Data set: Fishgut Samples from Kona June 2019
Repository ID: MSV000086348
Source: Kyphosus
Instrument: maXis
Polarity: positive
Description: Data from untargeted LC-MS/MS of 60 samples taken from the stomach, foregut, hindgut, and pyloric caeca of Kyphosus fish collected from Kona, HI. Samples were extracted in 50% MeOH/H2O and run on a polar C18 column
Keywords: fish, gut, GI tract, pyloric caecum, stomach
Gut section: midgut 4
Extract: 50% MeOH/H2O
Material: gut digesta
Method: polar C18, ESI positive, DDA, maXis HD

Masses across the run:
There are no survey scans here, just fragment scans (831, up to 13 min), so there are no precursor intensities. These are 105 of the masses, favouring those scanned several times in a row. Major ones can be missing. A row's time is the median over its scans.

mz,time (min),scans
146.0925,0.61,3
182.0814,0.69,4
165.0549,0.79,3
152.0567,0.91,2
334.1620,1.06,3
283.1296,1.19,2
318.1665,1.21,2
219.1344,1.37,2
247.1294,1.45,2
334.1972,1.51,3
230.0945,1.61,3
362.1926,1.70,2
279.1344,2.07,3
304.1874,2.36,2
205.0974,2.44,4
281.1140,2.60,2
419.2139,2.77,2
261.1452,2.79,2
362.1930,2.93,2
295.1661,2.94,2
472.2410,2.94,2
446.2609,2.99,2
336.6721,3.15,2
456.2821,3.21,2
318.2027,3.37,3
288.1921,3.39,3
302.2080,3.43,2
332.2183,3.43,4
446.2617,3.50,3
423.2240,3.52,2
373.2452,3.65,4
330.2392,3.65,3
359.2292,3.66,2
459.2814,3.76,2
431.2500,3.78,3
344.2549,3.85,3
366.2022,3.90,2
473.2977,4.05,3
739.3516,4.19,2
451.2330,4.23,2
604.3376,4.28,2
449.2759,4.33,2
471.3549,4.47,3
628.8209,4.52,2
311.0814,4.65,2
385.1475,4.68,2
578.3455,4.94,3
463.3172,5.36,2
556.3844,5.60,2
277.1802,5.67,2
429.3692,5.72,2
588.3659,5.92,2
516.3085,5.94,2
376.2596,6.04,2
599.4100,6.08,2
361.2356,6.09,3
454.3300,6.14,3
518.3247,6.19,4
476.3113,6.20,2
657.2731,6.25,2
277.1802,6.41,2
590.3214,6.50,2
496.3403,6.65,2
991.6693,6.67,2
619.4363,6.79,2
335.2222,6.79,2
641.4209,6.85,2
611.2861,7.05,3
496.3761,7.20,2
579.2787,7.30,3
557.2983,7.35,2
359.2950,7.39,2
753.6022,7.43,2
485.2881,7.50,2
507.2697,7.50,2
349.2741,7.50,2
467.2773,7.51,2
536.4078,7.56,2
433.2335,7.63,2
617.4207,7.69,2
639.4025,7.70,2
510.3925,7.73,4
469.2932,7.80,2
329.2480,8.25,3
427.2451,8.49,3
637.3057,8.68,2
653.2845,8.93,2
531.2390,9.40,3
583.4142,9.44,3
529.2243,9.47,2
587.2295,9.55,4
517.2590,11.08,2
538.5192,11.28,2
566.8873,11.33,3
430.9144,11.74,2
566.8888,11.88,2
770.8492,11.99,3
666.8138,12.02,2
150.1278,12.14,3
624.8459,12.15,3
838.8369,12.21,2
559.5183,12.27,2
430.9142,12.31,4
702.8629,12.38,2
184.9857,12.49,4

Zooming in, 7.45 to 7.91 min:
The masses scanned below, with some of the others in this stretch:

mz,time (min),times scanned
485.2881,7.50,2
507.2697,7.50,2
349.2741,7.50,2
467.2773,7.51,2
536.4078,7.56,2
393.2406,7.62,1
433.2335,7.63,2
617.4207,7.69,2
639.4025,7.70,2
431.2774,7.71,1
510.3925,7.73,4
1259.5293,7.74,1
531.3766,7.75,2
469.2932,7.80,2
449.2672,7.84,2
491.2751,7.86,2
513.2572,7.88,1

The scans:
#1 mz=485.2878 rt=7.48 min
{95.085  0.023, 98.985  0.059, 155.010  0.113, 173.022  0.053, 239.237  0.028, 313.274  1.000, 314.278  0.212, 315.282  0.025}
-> C22H45O9P, seen as [M+H]+: LPG 16:0. (lysophosphatidylglycerol).
Annotated peaks:
155.010 C3H8O5P+
173.022 C3H10O6P+
239.237 C16H31O+
313.274 C19H37O3+

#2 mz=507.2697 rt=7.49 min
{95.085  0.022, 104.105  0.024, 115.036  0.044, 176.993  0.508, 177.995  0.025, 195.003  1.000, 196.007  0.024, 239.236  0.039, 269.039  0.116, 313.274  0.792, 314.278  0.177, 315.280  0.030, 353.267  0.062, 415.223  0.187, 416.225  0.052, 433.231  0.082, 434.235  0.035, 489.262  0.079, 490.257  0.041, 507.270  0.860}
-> Elutes with scan 1, and the two masses fit one molecule, C22H45O9P, as [M+H]+ there and [M+Na]+ here. [M+Na]+ of LPG 16:0, C22H45O9P. (p = 0.92).
Annotated peaks:
115.036 C3H8NaO3+
176.993 C3H7NaO5P+
195.003 C3H9NaO6P+
313.274 C19H37O3+
353.267 C19H38NaO4+
507.270 precursor

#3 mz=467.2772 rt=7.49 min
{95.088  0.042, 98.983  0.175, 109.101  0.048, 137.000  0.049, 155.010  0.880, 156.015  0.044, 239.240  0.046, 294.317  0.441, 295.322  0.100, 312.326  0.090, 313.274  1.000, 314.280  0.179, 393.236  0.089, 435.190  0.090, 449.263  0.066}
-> Comes out with scan 1, and together they fit one molecule, C22H45O9P, as [M+H]+ there and [M+H-H2O]+ here. Probably LPG 16:0, C22H45O9P, as [M+H-H2O]+. (p = 0.89).
Annotated peaks:
98.983 H4O4P+
109.101 C8H13+
137.000 C3H6O4P+
155.010 C3H8O5P+
313.274 C19H37O3+

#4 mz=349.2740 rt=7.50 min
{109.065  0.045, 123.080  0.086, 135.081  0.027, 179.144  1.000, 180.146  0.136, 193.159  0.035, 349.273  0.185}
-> Ion formula C22H37O3+; adduct and structure open. (p = 1.00).
Annotated peaks:
109.065 C7H9O+
123.080 C8H11O+
179.144 C12H19O+
349.273 precursor

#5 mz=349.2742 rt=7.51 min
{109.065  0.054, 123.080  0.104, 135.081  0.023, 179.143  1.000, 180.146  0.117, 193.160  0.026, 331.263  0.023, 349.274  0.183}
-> Ion formula C22H37O3+; adduct and structure open. (p = 1.00).
Annotated peaks:
109.065 C7H9O+
123.080 C8H11O+
179.143 C12H19O+
349.274 precursor

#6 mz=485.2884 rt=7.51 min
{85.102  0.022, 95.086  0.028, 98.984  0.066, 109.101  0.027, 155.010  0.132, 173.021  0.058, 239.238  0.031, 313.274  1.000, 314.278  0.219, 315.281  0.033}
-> C22H45O9P, seen as [M+H]+: LPG 16:0. Class: lysophosphatidylglycerol.
Annotated peaks:
109.101 C8H13+
155.010 C3H8O5P+
173.021 C3H10O6P+
239.238 C16H31O+
313.274 C19H37O3+

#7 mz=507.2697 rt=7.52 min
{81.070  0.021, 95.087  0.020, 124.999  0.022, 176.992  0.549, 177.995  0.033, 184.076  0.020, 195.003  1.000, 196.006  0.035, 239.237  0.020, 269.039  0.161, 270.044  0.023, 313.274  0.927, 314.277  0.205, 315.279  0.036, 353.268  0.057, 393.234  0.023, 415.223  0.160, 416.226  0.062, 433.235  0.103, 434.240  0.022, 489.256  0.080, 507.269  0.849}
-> Elutes with scan 1, and the two masses fit one molecule, C22H45O9P, as [M+H]+ there and [M+Na]+ here. [M+Na]+ of LPG 16:0, C22H45O9P. (p = 0.91).
Annotated peaks:
176.992 C3H7NaO5P+
195.003 C3H9NaO6P+
313.274 C19H37O3+
415.223 C19H37NaO6P+ (loss of C3H8O3)
433.235 C21H38O7P+
507.269 precursor

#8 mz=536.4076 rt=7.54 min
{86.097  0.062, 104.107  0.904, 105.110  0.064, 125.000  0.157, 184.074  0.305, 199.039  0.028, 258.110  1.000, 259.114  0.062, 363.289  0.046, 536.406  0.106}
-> Likely formula C28H58NO6P ([M+H]+, ion C28H59NO6P+). (p = 0.92). Likely class: Glycerophospholipids.
Annotated peaks:
86.097 C5H12N+
104.107 C5H14NO+
125.000 C2H6O4P+
184.074 C5H15NO4P+
258.110 C8H21NO6P+
536.406 precursor
Chance of each structure for C28H58NO6P [M+H]+:
CC(=CCOCC(O)COP(=O)([O-])OCC[N+](C)(C)C)CCCC(C)CCCC(C)CCCC(C)C (in silico) (17%)
none of these (83%)

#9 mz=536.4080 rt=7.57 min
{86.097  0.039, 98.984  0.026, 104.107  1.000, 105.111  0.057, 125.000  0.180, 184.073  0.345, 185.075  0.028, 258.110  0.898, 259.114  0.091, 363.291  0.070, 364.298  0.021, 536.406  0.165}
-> Likely formula C28H58NO6P ([M+H]+, ion C28H59NO6P+). (p = 0.92). Likely class: Glycerophospholipids.
Annotated peaks:
104.107 C5H14NO+
125.000 C2H6O4P+
184.073 C5H15NO4P+
258.110 C8H21NO6P+
536.406 precursor
Chance of each structure for C28H58NO6P [M+H]+:
CC(=CCOCC(O)COP(=O)([O-])OCC[N+](C)(C)C)CCCC(C)CCCC(C)CCCC(C)C (in silico) (17%)
none of these (83%)

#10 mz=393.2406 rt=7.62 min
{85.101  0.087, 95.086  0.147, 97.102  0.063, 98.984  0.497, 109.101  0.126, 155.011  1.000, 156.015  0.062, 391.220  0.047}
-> Ion formula C19H38O6P+; adduct and structure open. (p = 0.99). Likely class: Glycerophospholipids.
Annotated peaks:
85.101 C6H13+
95.086 C7H11+
97.102 C7H13+
98.984 H4O4P+
109.101 C8H13+
155.011 C3H8O5P+

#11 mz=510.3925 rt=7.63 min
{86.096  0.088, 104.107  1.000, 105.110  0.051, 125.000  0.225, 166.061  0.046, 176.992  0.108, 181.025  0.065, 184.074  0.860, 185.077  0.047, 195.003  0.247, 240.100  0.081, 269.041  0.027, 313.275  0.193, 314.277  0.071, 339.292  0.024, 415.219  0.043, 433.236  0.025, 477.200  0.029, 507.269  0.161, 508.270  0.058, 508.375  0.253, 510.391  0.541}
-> Probably LPC O-18:0, C26H56NO6P, as [M+H]+. (p = 0.73).
Annotated peaks:
86.096 C5H12N+
104.107 C5H14NO+
125.000 C2H6O4P+
181.025 C5H10O5P+
184.074 C5H15NO4P+
240.100 C8H19NO5P+
313.275 C19H37O3+
510.391 precursor

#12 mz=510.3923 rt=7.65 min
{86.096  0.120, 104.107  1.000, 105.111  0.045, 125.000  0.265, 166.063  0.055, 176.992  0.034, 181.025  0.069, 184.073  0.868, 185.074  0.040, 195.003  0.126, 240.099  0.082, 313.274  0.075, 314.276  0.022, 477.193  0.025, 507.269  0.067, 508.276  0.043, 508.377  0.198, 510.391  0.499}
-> [M+H]+ of C26H56NO6P. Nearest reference: LPC O-18:0; the fit is partial. Branching and the place of the chain on the backbone are not determined. (ether lysophosphatidylcholine).
Annotated peaks:
104.107 C5H14NO+
125.000 C2H6O4P+
181.025 C5H10O5P+
184.073 C5H15NO4P+
240.099 C8H19NO5P+
510.391 precursor

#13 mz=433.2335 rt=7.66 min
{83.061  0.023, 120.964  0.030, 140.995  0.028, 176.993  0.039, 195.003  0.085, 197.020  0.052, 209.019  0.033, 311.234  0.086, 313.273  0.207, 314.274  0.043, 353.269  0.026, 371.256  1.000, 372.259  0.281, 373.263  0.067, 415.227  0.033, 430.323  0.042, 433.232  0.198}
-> Best ion formula, uncertain: C19H39NaO7P+. Much of the strong signal is not assigned to this ion.

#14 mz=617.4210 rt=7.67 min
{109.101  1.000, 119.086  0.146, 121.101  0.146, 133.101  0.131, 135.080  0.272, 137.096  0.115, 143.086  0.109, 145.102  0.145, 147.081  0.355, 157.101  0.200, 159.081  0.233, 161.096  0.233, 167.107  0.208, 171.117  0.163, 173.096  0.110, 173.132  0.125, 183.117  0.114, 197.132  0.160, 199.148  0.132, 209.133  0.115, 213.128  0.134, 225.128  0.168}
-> Likely formula C40H56O5 ([M+H]+, ion C40H57O5+). (p = 0.94). Likely class: Prenol lipids.
Annotated peaks:
109.101 C8H13+
119.086 C9H11+
121.101 C9H13+
133.101 C10H13+
135.080 C9H11O+
137.096 C9H13O+
143.086 C11H11+
145.102 C11H13+
147.081 C10H11O+
157.101 C12H13+
159.081 C11H11O+
161.096 C11H13O+
167.107 C10H15O2+
171.117 C13H15+
173.096 C12H13O+
173.132 C13H17+
183.117 C14H15+
197.132 C15H17+
199.148 C15H19+
209.133 C16H17+
213.128 C15H17O+
225.128 C16H17O+
Chance of each structure for C40H56O5 [M+H]+:
Fucoxanthinol, CC(C=C=C1C(C)(C)CC(O)CC1(C)O)=CC=CC(C)=CC=CC=C(C)C=CC=C(C)C(=O)CC12OC1(C)CC(O)CC2(C)C (44%)
Allenicmytiloxanthin, CC(C=C=C1C(C)(C)CC(O)CC1(C)O)=CC=CC(C)=CC=CC=C(C)C=CC=C(C)C(O)=CC(=O)C1(C)CC(O)CC1(C)C (5%)
CC(C=CC=C(C)C=CC12OC1(C)CC(O)CC2(C)C)=CC=CC=C(C)C=CC=C(C=C=C1C(C)(C)CC(O)CC1(C)O)CO (5%)
none of these (46%)

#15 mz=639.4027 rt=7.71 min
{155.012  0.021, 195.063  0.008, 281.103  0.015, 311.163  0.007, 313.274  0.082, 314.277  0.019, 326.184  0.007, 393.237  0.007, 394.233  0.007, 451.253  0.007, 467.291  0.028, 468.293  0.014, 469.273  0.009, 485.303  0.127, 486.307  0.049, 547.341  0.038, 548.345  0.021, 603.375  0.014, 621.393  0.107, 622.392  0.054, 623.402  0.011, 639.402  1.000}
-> Comes out with scan 14, and the two masses fit one molecule, C40H56O5, as [M+H]+ there and [M+Na]+ here. The ion is then C40H56NaO5+.
Annotated peaks:
195.063 C8H12NaO4+
311.163 C18H24NaO3+
313.274 C19H37O3+
467.291 C31H40NaO2+
469.273 C32H37O3+
485.303 C31H42NaO3+
548.345 C33H49NaO5+•
621.393 C40H54NaO4+ (loss of H2O)
639.402 precursor
Chance of each structure for C40H56O5 [M+Na]+:
Fucoxanthinol, CC(C=C=C1C(C)(C)CC(O)CC1(C)O)=CC=CC(C)=CC=CC=C(C)C=CC=C(C)C(=O)CC12OC1(C)CC(O)CC2(C)C (29%)
Allenicmytiloxanthin, CC(C=C=C1C(C)(C)CC(O)CC1(C)O)=CC=CC(C)=CC=CC=C(C)C=CC=C(C)C(O)=CC(=O)C1(C)CC(O)CC1(C)C (3%)
none of these (68%)

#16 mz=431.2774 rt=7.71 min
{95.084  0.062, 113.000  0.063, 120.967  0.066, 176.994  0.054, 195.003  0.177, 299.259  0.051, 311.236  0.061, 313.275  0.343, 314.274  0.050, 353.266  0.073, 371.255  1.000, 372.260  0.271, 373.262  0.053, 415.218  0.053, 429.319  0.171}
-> Best ion formula, uncertain: C24H40NaO5+. (p = 0.86).
Annotated peaks:
299.259 C18H35O3+
311.236 C20H32NaO+
371.255 C22H36NaO3+ (loss of C2H4O2)

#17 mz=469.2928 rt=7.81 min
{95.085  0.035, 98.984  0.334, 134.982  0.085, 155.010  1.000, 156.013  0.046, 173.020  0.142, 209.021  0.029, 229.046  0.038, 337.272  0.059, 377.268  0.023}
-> A weak lead: LPG O-16:1, C22H45O8P, [M+H]+. (p = 0.68).
Annotated peaks:
98.984 H4O4P+
155.010 C3H8O5P+
173.020 C3H10O6P+

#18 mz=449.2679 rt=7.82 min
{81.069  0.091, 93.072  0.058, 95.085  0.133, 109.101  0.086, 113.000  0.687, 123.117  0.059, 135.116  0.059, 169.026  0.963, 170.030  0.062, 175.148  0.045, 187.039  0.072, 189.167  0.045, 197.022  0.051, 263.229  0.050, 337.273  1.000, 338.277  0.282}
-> Likely formula C22H41O7P ([M+H]+, ion C22H42O7P+). (p = 0.94). Likely class: Glycerophospholipids.
Annotated peaks:
81.069 C6H9+
95.085 C7H11+
109.101 C8H13+
113.000 CH6O4P+
123.117 C9H15+
169.026 C4H10O5P+
175.148 C13H19+
187.039 C11H7O3+
197.022 C5H10O6P+
337.273 C21H37O3+
Chance of each structure for C22H41O7P [M+H]+:
CCCCCC=CCC=CCCCCCCCC(=O)OCC(O)COP(=O)(O)OC (44%)
CCCCCC=CCC=CCCCCCCCC(=O)OC(CO)COP(=O)(O)OC (in silico) (5%)
none of these (51%)

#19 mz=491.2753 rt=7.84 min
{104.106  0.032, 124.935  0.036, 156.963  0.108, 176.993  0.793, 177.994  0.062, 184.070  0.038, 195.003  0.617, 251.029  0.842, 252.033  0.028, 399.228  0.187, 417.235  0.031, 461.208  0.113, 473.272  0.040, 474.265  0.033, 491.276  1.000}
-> Appears at about the same time as scan 17, and the two masses fit one molecule, C22H45O8P, as [M+H]+ there and [M+Na]+ here. A weak lead: LPG O-16:1, C22H45O8P, [M+Na]+. (p = 0.70).
Annotated peaks:
176.993 C3H7NaO5P+
195.003 C3H9NaO6P+
251.029 C6H13NaO7P+
399.228 C19H37NaO5P+ (loss of C3H8O3)
491.276 precursor

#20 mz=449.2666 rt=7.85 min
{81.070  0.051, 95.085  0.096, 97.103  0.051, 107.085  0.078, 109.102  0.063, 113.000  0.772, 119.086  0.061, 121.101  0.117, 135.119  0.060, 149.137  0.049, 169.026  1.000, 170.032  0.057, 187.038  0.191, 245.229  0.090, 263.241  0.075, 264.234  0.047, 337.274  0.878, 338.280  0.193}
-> [M+H]+ of C22H41O7P; a weak lead is CCCCCC=CCC=CCCCCCCCC(=O)OCC(O)COP(=O)(O)OC or something close to it. (p = 0.57). Likely class: Glycerophospholipids.
Annotated peaks:
81.070 C6H9+
95.085 C7H11+
107.085 C8H11+
109.102 C8H13+
113.000 CH6O4P+
119.086 C9H11+
121.101 C9H13+
169.026 C4H10O5P+
187.038 C4H12O6P+
337.274 C21H37O3+

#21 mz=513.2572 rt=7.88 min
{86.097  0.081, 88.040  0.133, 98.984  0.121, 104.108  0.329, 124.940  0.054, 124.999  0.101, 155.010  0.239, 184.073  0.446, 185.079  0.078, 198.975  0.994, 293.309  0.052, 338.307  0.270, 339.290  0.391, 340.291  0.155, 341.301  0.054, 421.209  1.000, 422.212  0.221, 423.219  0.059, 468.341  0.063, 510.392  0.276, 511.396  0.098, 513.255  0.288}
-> Appears at about the same time as scan 17, and the two masses fit one molecule, C22H45O8P, as [M+H]+ there and [M+2Na-H]+ here. Without that clue: Low-mass fragments fit 88.040 C3H6NO2+, 86.097 C5H12N+.

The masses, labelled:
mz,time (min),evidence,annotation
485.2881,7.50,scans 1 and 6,"putatively LPG 16:0, C22H45O9P [M+H]+"
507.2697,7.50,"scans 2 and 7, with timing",probably [M+Na]+ of the molecule that gives 485.2881 (putatively LPG 16:0)
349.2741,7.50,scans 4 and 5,C22H37O3+
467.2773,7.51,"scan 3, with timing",probably [M+H-H2O]+ of the molecule that gives 485.2881 (putatively LPG 16:0)
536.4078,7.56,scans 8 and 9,probably C28H58NO6P [M+H]+
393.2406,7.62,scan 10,C19H38O6P+
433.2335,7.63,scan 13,tentatively C19H39NaO7P+ (the spectrum may be mixed)
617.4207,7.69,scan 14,probably C40H56O5 [M+H]+
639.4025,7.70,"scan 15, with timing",probably [M+Na]+ of the molecule that gives 617.4207 (C40H56O5)
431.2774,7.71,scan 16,tentatively C24H40NaO5+
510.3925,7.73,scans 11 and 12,"likely LPC O-18:0, C26H56NO6P [M+H]+"
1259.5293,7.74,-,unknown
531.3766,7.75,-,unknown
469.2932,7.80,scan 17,"tentatively LPG O-16:1, C22H45O8P [M+H]+"
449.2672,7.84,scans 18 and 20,"tentatively CCCCCC=CCC=CCCCCCCCC(=O)OCC(O)COP(=O)(O)OC or an isomer, C22H41O7P [M+H]+"
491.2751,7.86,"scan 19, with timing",probably [M+Na]+ of the molecule that gives 469.2932 (tentatively LPG O-16:1)
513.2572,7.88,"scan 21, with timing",probably [M+2Na-H]+ of the molecule that gives 469.2932 (tentatively LPG O-16:1)

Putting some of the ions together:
- At 7.50 min, 3 masses probably come from one molecule, putatively LPG 16:0 (C22H45O9P): 485.2881 [M+H]+, 507.2697 [M+Na]+ and 467.2773 [M+H-H2O]+.
- At 7.69 min, 2 masses probably come from one molecule, C40H56O5: 617.4207 [M+H]+ and 639.4025 [M+Na]+.
- At 7.80 min, 3 masses probably come from one molecule, tentatively LPG O-16:1 (C22H45O8P): 469.2932 [M+H]+, 491.2751 [M+Na]+ and 513.2572 [M+2Na-H]+.